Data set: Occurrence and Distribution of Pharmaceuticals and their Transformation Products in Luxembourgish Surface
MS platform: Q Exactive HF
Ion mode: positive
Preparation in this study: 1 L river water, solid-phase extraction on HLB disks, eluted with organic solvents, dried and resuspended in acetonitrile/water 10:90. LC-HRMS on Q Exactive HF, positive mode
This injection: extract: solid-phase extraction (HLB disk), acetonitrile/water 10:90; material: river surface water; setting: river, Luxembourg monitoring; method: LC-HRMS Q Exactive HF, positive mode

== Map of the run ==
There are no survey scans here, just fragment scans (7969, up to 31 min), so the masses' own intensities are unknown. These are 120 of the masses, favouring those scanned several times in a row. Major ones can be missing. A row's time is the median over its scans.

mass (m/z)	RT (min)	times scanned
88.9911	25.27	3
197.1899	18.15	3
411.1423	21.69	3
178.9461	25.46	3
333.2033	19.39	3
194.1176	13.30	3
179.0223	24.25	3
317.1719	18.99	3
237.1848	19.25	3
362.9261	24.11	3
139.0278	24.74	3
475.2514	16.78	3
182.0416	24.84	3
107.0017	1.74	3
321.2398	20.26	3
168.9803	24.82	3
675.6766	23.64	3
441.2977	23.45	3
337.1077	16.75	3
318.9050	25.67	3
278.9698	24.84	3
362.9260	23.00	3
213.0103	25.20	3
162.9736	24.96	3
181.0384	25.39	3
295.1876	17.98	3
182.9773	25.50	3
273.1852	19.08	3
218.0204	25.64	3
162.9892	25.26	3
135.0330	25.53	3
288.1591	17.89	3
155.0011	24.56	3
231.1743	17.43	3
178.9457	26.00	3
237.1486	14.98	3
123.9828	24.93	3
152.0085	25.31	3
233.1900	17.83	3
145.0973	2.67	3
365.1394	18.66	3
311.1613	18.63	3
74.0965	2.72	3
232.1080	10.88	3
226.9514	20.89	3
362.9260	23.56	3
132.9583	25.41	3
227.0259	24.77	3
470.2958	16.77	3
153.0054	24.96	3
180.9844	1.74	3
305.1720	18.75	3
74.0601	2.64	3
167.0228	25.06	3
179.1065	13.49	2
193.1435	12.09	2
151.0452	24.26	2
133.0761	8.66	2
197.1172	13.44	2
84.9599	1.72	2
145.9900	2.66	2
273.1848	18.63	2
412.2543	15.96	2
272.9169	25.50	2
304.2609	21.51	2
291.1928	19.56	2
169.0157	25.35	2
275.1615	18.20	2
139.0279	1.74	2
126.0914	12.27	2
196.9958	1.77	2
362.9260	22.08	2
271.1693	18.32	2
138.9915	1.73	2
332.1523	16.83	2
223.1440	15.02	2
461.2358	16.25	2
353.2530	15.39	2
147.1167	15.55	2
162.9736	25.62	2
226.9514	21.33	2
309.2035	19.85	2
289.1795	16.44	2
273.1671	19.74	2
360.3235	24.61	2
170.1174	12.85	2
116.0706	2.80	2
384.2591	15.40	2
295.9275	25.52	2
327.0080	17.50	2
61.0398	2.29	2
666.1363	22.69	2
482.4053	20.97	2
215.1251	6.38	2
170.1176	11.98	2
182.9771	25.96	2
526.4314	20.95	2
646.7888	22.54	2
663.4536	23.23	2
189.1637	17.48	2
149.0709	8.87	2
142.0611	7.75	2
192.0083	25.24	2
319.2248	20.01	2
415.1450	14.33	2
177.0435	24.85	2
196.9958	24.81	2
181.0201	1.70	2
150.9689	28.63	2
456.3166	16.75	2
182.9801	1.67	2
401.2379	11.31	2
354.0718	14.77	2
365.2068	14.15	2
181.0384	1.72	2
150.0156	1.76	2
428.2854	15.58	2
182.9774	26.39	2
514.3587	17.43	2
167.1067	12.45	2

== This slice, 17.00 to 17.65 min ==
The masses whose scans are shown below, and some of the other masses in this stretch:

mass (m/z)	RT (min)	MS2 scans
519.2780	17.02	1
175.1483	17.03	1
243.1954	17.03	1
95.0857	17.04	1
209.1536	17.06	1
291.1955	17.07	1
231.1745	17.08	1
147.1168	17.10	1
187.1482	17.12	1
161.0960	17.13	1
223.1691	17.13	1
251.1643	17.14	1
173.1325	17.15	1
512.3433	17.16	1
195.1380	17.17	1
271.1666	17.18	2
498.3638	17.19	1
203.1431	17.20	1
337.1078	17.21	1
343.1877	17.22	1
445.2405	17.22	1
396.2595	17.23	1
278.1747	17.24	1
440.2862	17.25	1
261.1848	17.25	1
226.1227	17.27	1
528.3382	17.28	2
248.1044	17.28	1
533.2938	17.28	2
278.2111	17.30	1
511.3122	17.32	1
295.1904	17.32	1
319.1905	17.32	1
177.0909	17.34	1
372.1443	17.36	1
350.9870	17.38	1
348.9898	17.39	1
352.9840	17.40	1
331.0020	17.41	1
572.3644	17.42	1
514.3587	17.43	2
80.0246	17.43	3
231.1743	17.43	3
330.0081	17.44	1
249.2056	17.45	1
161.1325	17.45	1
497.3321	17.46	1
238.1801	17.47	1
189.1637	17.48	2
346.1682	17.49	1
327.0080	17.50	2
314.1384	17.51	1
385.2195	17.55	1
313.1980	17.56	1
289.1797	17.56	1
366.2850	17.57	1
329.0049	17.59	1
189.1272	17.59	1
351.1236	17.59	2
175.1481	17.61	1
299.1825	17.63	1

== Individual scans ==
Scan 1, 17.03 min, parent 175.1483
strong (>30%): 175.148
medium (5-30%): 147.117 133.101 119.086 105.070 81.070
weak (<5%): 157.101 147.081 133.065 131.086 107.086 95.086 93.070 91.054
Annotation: The ion is C13H19+. Confidence 1.00.
Assigned peaks: 81.070 C6H9+; 91.054 C7H7+; 93.070 C7H9+; 95.086 C7H11+; 105.070 C8H9+; 107.086 C8H11+; 119.086 C9H11+; 131.086 C10H11+; 133.101 C10H13+; 147.117 C11H15+; 175.148 C13H19+ precursor
Structure candidates for C13H20O [M+H-H2O]+, most likely first: 0.12 2,5,5-trimethyl-1,3,6,7-tetrahydronaphthalen-2-ol, CC1(O)CC=C2C(=CCCC2(C)C)C1; 0.03 CC1=CC2=CC(O)CC(C)(C)C2CC1 (in silico); 0.85 something else

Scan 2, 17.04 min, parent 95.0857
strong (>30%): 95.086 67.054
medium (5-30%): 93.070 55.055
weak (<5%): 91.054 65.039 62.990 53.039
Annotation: The ion is C7H11+. Confidence 1.00.
Assigned peaks: 55.055 C4H7+; 65.039 C5H5+; 67.054 C5H7+; 95.086 C7H11+ precursor

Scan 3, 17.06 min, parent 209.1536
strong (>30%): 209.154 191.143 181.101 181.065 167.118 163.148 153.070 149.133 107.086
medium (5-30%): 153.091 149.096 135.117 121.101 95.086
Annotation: The ion is C13H21O2+. Confidence 1.00.
Assigned peaks: 95.086 C7H11+; 107.086 C8H11+; 121.101 C9H13+; 135.117 C10H15+; 149.096 C10H13O+; 149.133 C11H17+; 153.091 C9H13O2+; 163.148 C12H19+; 191.143 C13H19O+; 209.154 C13H21O2+ precursor
Structure candidates for C13H20O2 [M+H]+, most likely first: 0.11 CC(=O)C=CC12OC1(C)CCCC2(C)C; 0.03 3,3,5-trimethyl-4-[(E)-3-oxobut-1-enyl]cyclohexan-1-one, CC(=O)C=CC1C(C)CC(=O)CC1(C)C; 0.86 something else

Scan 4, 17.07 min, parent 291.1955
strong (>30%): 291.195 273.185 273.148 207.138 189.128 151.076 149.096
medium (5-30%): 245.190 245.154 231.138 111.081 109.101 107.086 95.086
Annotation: The ion is C18H27O3+. Confidence 0.99.
Assigned peaks: 95.086 C7H11+; 107.086 C8H11+; 109.101 C8H13+; 111.081 C7H11O+; 149.096 C10H13O+; 151.076 C9H11O2+; 189.128 C13H17O+; 207.138 C13H19O2+; 231.138 C15H19O2+; 245.154 C16H21O2+; 245.190 C17H25O+; 273.185 C18H25O2+; 291.195 C18H27O3+ precursor

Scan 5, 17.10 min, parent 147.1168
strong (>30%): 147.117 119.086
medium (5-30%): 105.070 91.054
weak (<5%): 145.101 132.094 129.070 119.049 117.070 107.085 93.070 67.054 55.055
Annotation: The ion is C11H15+. Confidence 1.00.
Assigned peaks: 55.055 C4H7+; 91.054 C7H7+; 105.070 C8H9+; 107.085 C8H11+; 117.070 C9H9+; 119.086 C9H11+; 147.117 C11H15+ precursor

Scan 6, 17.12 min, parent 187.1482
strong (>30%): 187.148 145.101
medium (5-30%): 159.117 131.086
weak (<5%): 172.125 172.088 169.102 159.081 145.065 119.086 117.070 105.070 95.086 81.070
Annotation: The ion is C14H19+. Confidence 1.00.
Assigned peaks: 81.070 C6H9+; 117.070 C9H9+; 119.086 C9H11+; 131.086 C10H11+; 145.101 C11H13+; 159.117 C12H15+; 187.148 C14H19+ precursor

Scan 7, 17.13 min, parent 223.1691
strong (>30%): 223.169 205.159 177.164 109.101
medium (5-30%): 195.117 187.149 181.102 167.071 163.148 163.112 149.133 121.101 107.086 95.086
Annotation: The ion is C14H23O2+. Confidence 1.00.
Assigned peaks: 95.086 C7H11+; 107.086 C8H11+; 109.101 C8H13+; 121.101 C9H13+; 149.133 C11H17+; 163.112 C11H15O+; 163.148 C12H19+; 177.164 C13H21+; 187.149 C14H19+; 205.159 C14H21O+; 223.169 C14H23O2+ precursor

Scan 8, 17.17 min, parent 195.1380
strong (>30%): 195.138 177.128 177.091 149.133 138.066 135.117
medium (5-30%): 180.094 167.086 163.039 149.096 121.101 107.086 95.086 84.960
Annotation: The ion is C12H19O2+. Confidence 1.00.
Assigned peaks: 95.086 C7H11+; 107.086 C8H11+; 121.101 C9H13+; 135.117 C10H15+; 149.096 C10H13O+; 149.133 C11H17+; 177.128 C12H17O+; 195.138 C12H19O2+ precursor

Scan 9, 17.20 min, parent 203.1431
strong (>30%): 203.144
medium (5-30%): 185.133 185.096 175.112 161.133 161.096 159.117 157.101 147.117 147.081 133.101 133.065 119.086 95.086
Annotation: The ion is C14H19O+. Confidence 1.00.
Assigned peaks: 95.086 C7H11+; 119.086 C9H11+; 133.065 C9H9O+; 133.101 C10H13+; 147.081 C10H11O+; 147.117 C11H15+; 157.101 C12H13+; 159.117 C12H15+; 161.096 C11H13O+; 161.133 C12H17+; 175.112 C12H15O+; 185.133 C14H17+; 203.144 C14H19O+ precursor

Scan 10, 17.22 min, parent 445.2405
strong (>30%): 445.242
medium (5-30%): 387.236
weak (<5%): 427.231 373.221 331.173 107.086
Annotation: Precursor loses H2O to 427.231. Candidate ion formulas, none certain: C26H37O4S+, score 0.51; C20H38NaO9+, score 0.49. If C26H37O4S+: peaks explained: 427.231 C26H35O3S+, 387.236 C24H35O2S+, 373.221 C23H33O2S+, 331.173 C20H27O2S+, 107.086 C8H11+. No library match.

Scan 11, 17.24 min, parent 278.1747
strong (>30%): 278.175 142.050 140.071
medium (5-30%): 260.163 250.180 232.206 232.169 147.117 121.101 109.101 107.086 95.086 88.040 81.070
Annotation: The ion is C16H24NO3+. Confidence 0.98.
Assigned peaks: 81.070 C6H9+; 88.040 C3H6NO2+; 95.086 C7H11+; 107.086 C8H11+; 109.101 C8H13+; 121.101 C9H13+; 140.071 C7H10NO2+; 142.050 C6H8NO3+; 147.117 C11H15+; 232.169 C15H22NO+; 250.180 C15H24NO2+; 278.175 C16H24NO3+ precursor

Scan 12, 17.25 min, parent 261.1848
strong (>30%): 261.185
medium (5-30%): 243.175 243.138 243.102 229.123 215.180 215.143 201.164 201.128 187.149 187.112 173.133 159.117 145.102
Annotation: The ion is C17H25O2+. Confidence 0.99.
Assigned peaks: 145.102 C11H13+; 159.117 C12H15+; 173.133 C13H17+; 187.112 C13H15O+; 187.149 C14H19+; 201.128 C14H17O+; 201.164 C15H21+; 215.143 C15H19O+; 215.180 C16H23+; 243.175 C17H23O+; 261.185 C17H25O2+ precursor

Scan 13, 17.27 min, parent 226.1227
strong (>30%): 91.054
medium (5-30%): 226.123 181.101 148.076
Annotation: The ion is C15H16NO+. Confidence 1.00.
Assigned peaks: 91.054 C7H7+; 148.076 C9H10NO+; 181.101 C14H13+; 226.123 C15H16NO+ precursor

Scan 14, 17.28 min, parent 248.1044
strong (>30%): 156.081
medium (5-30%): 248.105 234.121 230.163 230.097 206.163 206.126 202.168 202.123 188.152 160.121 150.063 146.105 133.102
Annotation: C15H15NNaO+; most likely C15H15NO as [M+Na]+. No structure assigned. This ion alone may not settle the call. Confidence 0.92.
Assigned peaks: 133.102 C10H13+; 156.081 C11H10N+; 248.105 C15H15NNaO+ precursor

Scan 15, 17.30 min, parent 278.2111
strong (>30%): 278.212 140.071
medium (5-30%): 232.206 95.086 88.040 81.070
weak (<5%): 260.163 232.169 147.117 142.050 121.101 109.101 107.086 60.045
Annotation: The ion is C17H28NO2+. Confidence 0.94.
Assigned peaks: 60.045 C2H6NO+; 81.070 C6H9+; 88.040 C3H6NO2+; 95.086 C7H11+; 107.086 C8H11+; 109.101 C8H13+; 121.101 C9H13+; 140.071 C7H10NO2+; 147.117 C11H15+; 232.169 C15H22NO+; 232.206 C16H26N+; 278.212 C17H28NO2+ precursor

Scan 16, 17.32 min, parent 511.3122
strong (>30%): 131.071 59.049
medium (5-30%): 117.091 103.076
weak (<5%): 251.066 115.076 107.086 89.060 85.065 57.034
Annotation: The ion is C24H47O11+. Confidence 0.98.
Assigned peaks: 59.049 C3H7O+; 103.076 C5H11O2+; 117.091 C6H13O2+; 131.071 C6H11O3+

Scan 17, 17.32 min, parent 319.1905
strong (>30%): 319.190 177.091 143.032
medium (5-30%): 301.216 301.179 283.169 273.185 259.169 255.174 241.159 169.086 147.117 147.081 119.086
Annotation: The ion is C19H27O4+. Confidence 1.00.
Assigned peaks: 119.086 C9H11+; 147.081 C10H11O+; 147.117 C11H15+; 169.086 C9H13O3+; 177.091 C11H13O2+; 241.159 C17H21O+; 255.174 C18H23O+; 259.169 C17H23O2+; 273.185 C18H25O2+; 283.169 C19H23O2+; 301.179 C19H25O3+; 319.190 C19H27O4+ precursor

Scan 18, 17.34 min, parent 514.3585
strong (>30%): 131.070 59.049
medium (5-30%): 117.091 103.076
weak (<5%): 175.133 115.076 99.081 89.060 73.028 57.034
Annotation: C24H52NO10+; most likely C24H48O10 as [M+NH4]+. No structure assigned. Confidence 0.98.
Assigned peaks: 57.034 C3H5O+; 59.049 C3H7O+; 103.076 C5H11O2+; 117.091 C6H13O2+; 131.070 C6H11O3+
Structure candidates for C24H48O10 [M+NH4]+, most likely first: 0.16 CC(O)COC(C)COC(C)COC(C)COC(C)COC(C)COC(C)COC(C)C(=O)O (in silico); 0.08 CC(O)COC(C)COC(C)COC(C)C(=O)OC(C)COC(C)COC(C)COC(C)CO; 0.04 CC(O)COC(C)COC(C)COC(C)COC(C)COC(C)COC(C)COCCC(=O)O; 0.72 something else

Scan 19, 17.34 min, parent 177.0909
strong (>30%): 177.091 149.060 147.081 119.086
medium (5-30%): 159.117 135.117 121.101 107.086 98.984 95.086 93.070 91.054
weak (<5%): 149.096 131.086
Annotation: The ion is C11H13O2+. Confidence 1.00.
Assigned peaks: 91.054 C7H7+; 93.070 C7H9+; 95.086 C7H11+; 107.086 C8H11+; 119.086 C9H11+; 121.101 C9H13+; 131.086 C10H11+; 147.081 C10H11O+; 149.060 C9H9O2+; 149.096 C10H13O+; 177.091 C11H13O2+ precursor

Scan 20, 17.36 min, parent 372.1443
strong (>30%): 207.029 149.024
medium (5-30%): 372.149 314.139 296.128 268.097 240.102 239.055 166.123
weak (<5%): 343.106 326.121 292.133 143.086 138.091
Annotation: The ion is C20H22NO6+. Confidence 0.97. Class: Benzene and substituted derivatives.
Assigned peaks: 143.086 C11H11+; 149.024 C8H5O3+; 166.123 C10H16NO+; 207.029 C10H7O5+; 239.055 C11H11O6+; 240.102 C15H14NO2+; 268.097 C16H14NO3+; 296.128 C18H18NO3+; 314.139 C18H20NO4+; 372.149 C20H22NO6+ precursor

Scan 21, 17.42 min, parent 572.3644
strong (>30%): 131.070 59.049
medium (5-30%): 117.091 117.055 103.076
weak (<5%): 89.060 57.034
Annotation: C26H54NO12+; most likely C26H50O12 as [M+NH4]+. No structure assigned. Confidence 0.98.
Assigned peaks: 59.049 C3H7O+; 103.076 C5H11O2+; 117.055 C5H9O3+; 117.091 C6H13O2+; 131.070 C6H11O3+

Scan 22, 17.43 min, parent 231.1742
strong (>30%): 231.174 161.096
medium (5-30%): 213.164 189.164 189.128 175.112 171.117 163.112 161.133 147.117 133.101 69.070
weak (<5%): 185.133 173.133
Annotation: The ion is C16H23O+. Confidence 0.99.
Assigned peaks: 69.070 C5H9+; 133.101 C10H13+; 147.117 C11H15+; 161.096 C11H13O+; 161.133 C12H17+; 163.112 C11H15O+; 171.117 C13H15+; 173.133 C13H17+; 175.112 C12H15O+; 185.133 C14H17+; 189.128 C13H17O+; 189.164 C14H21+; 213.164 C16H21+; 231.174 C16H23O+ precursor

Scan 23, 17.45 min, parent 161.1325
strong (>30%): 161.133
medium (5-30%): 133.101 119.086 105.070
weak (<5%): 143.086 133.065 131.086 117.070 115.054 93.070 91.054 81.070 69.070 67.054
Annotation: The ion is C12H17+. Confidence 1.00.
Assigned peaks: 67.054 C5H7+; 69.070 C5H9+; 81.070 C6H9+; 91.054 C7H7+; 93.070 C7H9+; 105.070 C8H9+; 117.070 C9H9+; 119.086 C9H11+; 131.086 C10H11+; 133.101 C10H13+; 161.133 C12H17+ precursor
Structure candidates for C12H18O [M+H-H2O]+, most likely first: 0.06 1-ethenyl-2-methyl-5-prop-1-en-2-ylcyclohex-2-en-1-ol, C=CC1(O)CC(C(=C)C)CC=C1C; 0.04 3-(6,6-dimethyl-2-bicyclo[3.1.1]hept-2-enyl)prop-2-en-1-ol, CC1(C)C2CC=C(C=CCO)C1C2; 0.90 something else

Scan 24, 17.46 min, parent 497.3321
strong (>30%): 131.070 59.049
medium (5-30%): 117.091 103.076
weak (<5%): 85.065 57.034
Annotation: Elutes with scan 18, and the two masses fit one molecule, C24H48O10, as [M+NH4]+ there and [M+H]+ here. So this ion is probably C24H49O10+.
Assigned peaks: 59.049 C3H7O+; 103.076 C5H11O2+; 117.091 C6H13O2+; 131.070 C6H11O3+

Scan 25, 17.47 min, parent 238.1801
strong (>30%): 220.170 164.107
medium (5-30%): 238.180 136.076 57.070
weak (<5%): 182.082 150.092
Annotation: C14H24NO2+; most likely C14H23NO2 as [M+H]+. No structure assigned. Confidence 0.99.
Assigned peaks: 57.070 C4H9+; 136.076 C8H10NO+; 150.092 C9H12NO+; 164.107 C10H14NO+; 220.170 C14H22NO+; 238.180 C14H24NO2+ precursor

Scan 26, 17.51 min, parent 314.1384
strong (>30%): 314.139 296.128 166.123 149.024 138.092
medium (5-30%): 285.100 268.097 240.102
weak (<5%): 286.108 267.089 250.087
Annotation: Neutral formula C18H19NO4 ([M+H]+); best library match 2-[4-(Diethylamino)-2-hydroxybenzoyl]benzoic acid, SMILES O=C(c1ccc(N(CC)CC)cc1O)c1ccccc1C(=O)O.
Assigned peaks: 138.092 C8H12NO+; 149.024 C8H5O3+ (piece *C(=O)c1ccccc1C(=O)O); 166.123 C10H16NO+ (piece *c1ccc(N(CC)CC)cc1O); 240.102 C15H14NO2+; 250.087 C16H12NO2+; 268.097 C16H14NO3+; 285.100 C16H15NO4+•; 286.108 C16H16NO4+; 296.128 C18H18NO3+; 314.139 C18H20NO4+ precursor

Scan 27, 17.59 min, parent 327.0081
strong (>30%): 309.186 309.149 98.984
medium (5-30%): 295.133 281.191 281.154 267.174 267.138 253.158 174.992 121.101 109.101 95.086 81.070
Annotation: Ion formula probably C9H19Cl3O4P+.

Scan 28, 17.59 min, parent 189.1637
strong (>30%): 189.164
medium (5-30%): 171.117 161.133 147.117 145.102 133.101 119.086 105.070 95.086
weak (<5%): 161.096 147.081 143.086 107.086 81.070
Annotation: The ion is C14H21+. Confidence 1.00.
Assigned peaks: 81.070 C6H9+; 95.086 C7H11+; 105.070 C8H9+; 107.086 C8H11+; 119.086 C9H11+; 133.101 C10H13+; 145.102 C11H13+; 147.117 C11H15+; 161.133 C12H17+; 189.164 C14H21+ precursor

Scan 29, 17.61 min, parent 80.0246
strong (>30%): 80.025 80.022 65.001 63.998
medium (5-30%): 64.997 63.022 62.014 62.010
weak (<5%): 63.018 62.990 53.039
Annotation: The ion is C2H7OS+. What was isolated is the M+1 isotope of that ion.

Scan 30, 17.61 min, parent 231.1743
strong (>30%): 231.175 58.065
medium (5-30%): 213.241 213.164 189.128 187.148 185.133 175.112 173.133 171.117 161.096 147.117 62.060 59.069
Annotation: Ion formula probably C16H23O+.

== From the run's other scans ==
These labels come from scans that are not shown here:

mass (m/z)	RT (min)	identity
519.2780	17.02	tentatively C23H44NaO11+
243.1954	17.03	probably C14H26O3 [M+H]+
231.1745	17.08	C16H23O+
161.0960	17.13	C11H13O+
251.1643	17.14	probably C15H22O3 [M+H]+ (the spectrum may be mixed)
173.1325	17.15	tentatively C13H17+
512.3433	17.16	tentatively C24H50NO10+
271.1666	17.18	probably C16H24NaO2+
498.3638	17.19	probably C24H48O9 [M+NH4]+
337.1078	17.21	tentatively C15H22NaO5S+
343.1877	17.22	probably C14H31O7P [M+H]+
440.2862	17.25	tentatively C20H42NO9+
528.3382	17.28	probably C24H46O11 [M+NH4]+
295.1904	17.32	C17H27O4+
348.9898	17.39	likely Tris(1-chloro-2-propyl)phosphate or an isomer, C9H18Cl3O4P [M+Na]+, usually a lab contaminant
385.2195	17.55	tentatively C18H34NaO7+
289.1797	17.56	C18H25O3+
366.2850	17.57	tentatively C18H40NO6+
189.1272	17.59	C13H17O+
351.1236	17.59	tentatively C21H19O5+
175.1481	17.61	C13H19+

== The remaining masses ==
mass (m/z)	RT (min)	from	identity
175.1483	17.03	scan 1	C13H19+
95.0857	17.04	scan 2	C7H11+
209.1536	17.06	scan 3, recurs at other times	C13H21O2+ (perhaps background, or a peak's tail)
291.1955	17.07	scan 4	C18H27O3+
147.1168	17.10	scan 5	C11H15+
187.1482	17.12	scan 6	C14H19+
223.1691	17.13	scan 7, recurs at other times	C14H23O2+ (perhaps background, or a peak's tail)
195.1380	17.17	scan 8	C12H19O2+
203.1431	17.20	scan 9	C14H19O+
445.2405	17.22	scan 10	no label
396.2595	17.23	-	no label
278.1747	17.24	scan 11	C16H24NO3+
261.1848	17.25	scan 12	C17H25O2+
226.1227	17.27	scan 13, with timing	probably [M+H]+ of the molecule that gives 248.1044 (C15H15NO)
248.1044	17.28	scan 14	probably C15H15NO [M+Na]+
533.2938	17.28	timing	probably [M+Na]+ of the molecule that gives 528.3382 (C24H46O11)
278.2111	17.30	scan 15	C17H28NO2+
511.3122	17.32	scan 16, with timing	probably [M+H]+ of the molecule that gives 528.3382 (C24H46O11)
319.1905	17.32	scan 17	C19H27O4+
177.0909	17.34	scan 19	C11H13O2+
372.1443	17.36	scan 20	C20H22NO6+
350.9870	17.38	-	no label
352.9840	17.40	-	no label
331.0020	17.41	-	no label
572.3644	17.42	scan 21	probably C26H50O12 [M+NH4]+
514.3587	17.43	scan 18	probably C24H48O10 [M+NH4]+
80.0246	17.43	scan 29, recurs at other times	perhaps an isotope peak of C2H7OS+ (perhaps background, or a peak's tail)
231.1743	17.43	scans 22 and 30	C16H23O+
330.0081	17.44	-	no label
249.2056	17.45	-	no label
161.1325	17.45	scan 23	C12H17+
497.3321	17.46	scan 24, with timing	probably [M+H]+ of the molecule that gives 514.3587 (C24H48O10)
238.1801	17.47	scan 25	probably C14H23NO2 [M+H]+
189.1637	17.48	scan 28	C14H21+
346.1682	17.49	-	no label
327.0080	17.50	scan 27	tentatively C9H19Cl3O4P+
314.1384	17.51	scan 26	putatively 2-[4-(Diethylamino)-2-hydroxybenzoyl]benzoic acid, C18H19NO4 [M+H]+, usually a lab contaminant
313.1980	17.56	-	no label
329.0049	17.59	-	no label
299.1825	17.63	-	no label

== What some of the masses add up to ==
- At 17.28 min, 3 masses probably come from one molecule, C24H46O11: 528.3382 [M+NH4]+, 511.3122 [M+H]+ and 533.2938 [M+Na]+.
- At 17.28 min, 2 masses probably come from one molecule, C15H15NO: 248.1044 [M+Na]+ and 226.1227 [M+H]+.
- At 17.43 min, 2 masses probably come from one molecule, C24H48O10: 514.3587 [M+NH4]+ and 497.3321 [M+H]+.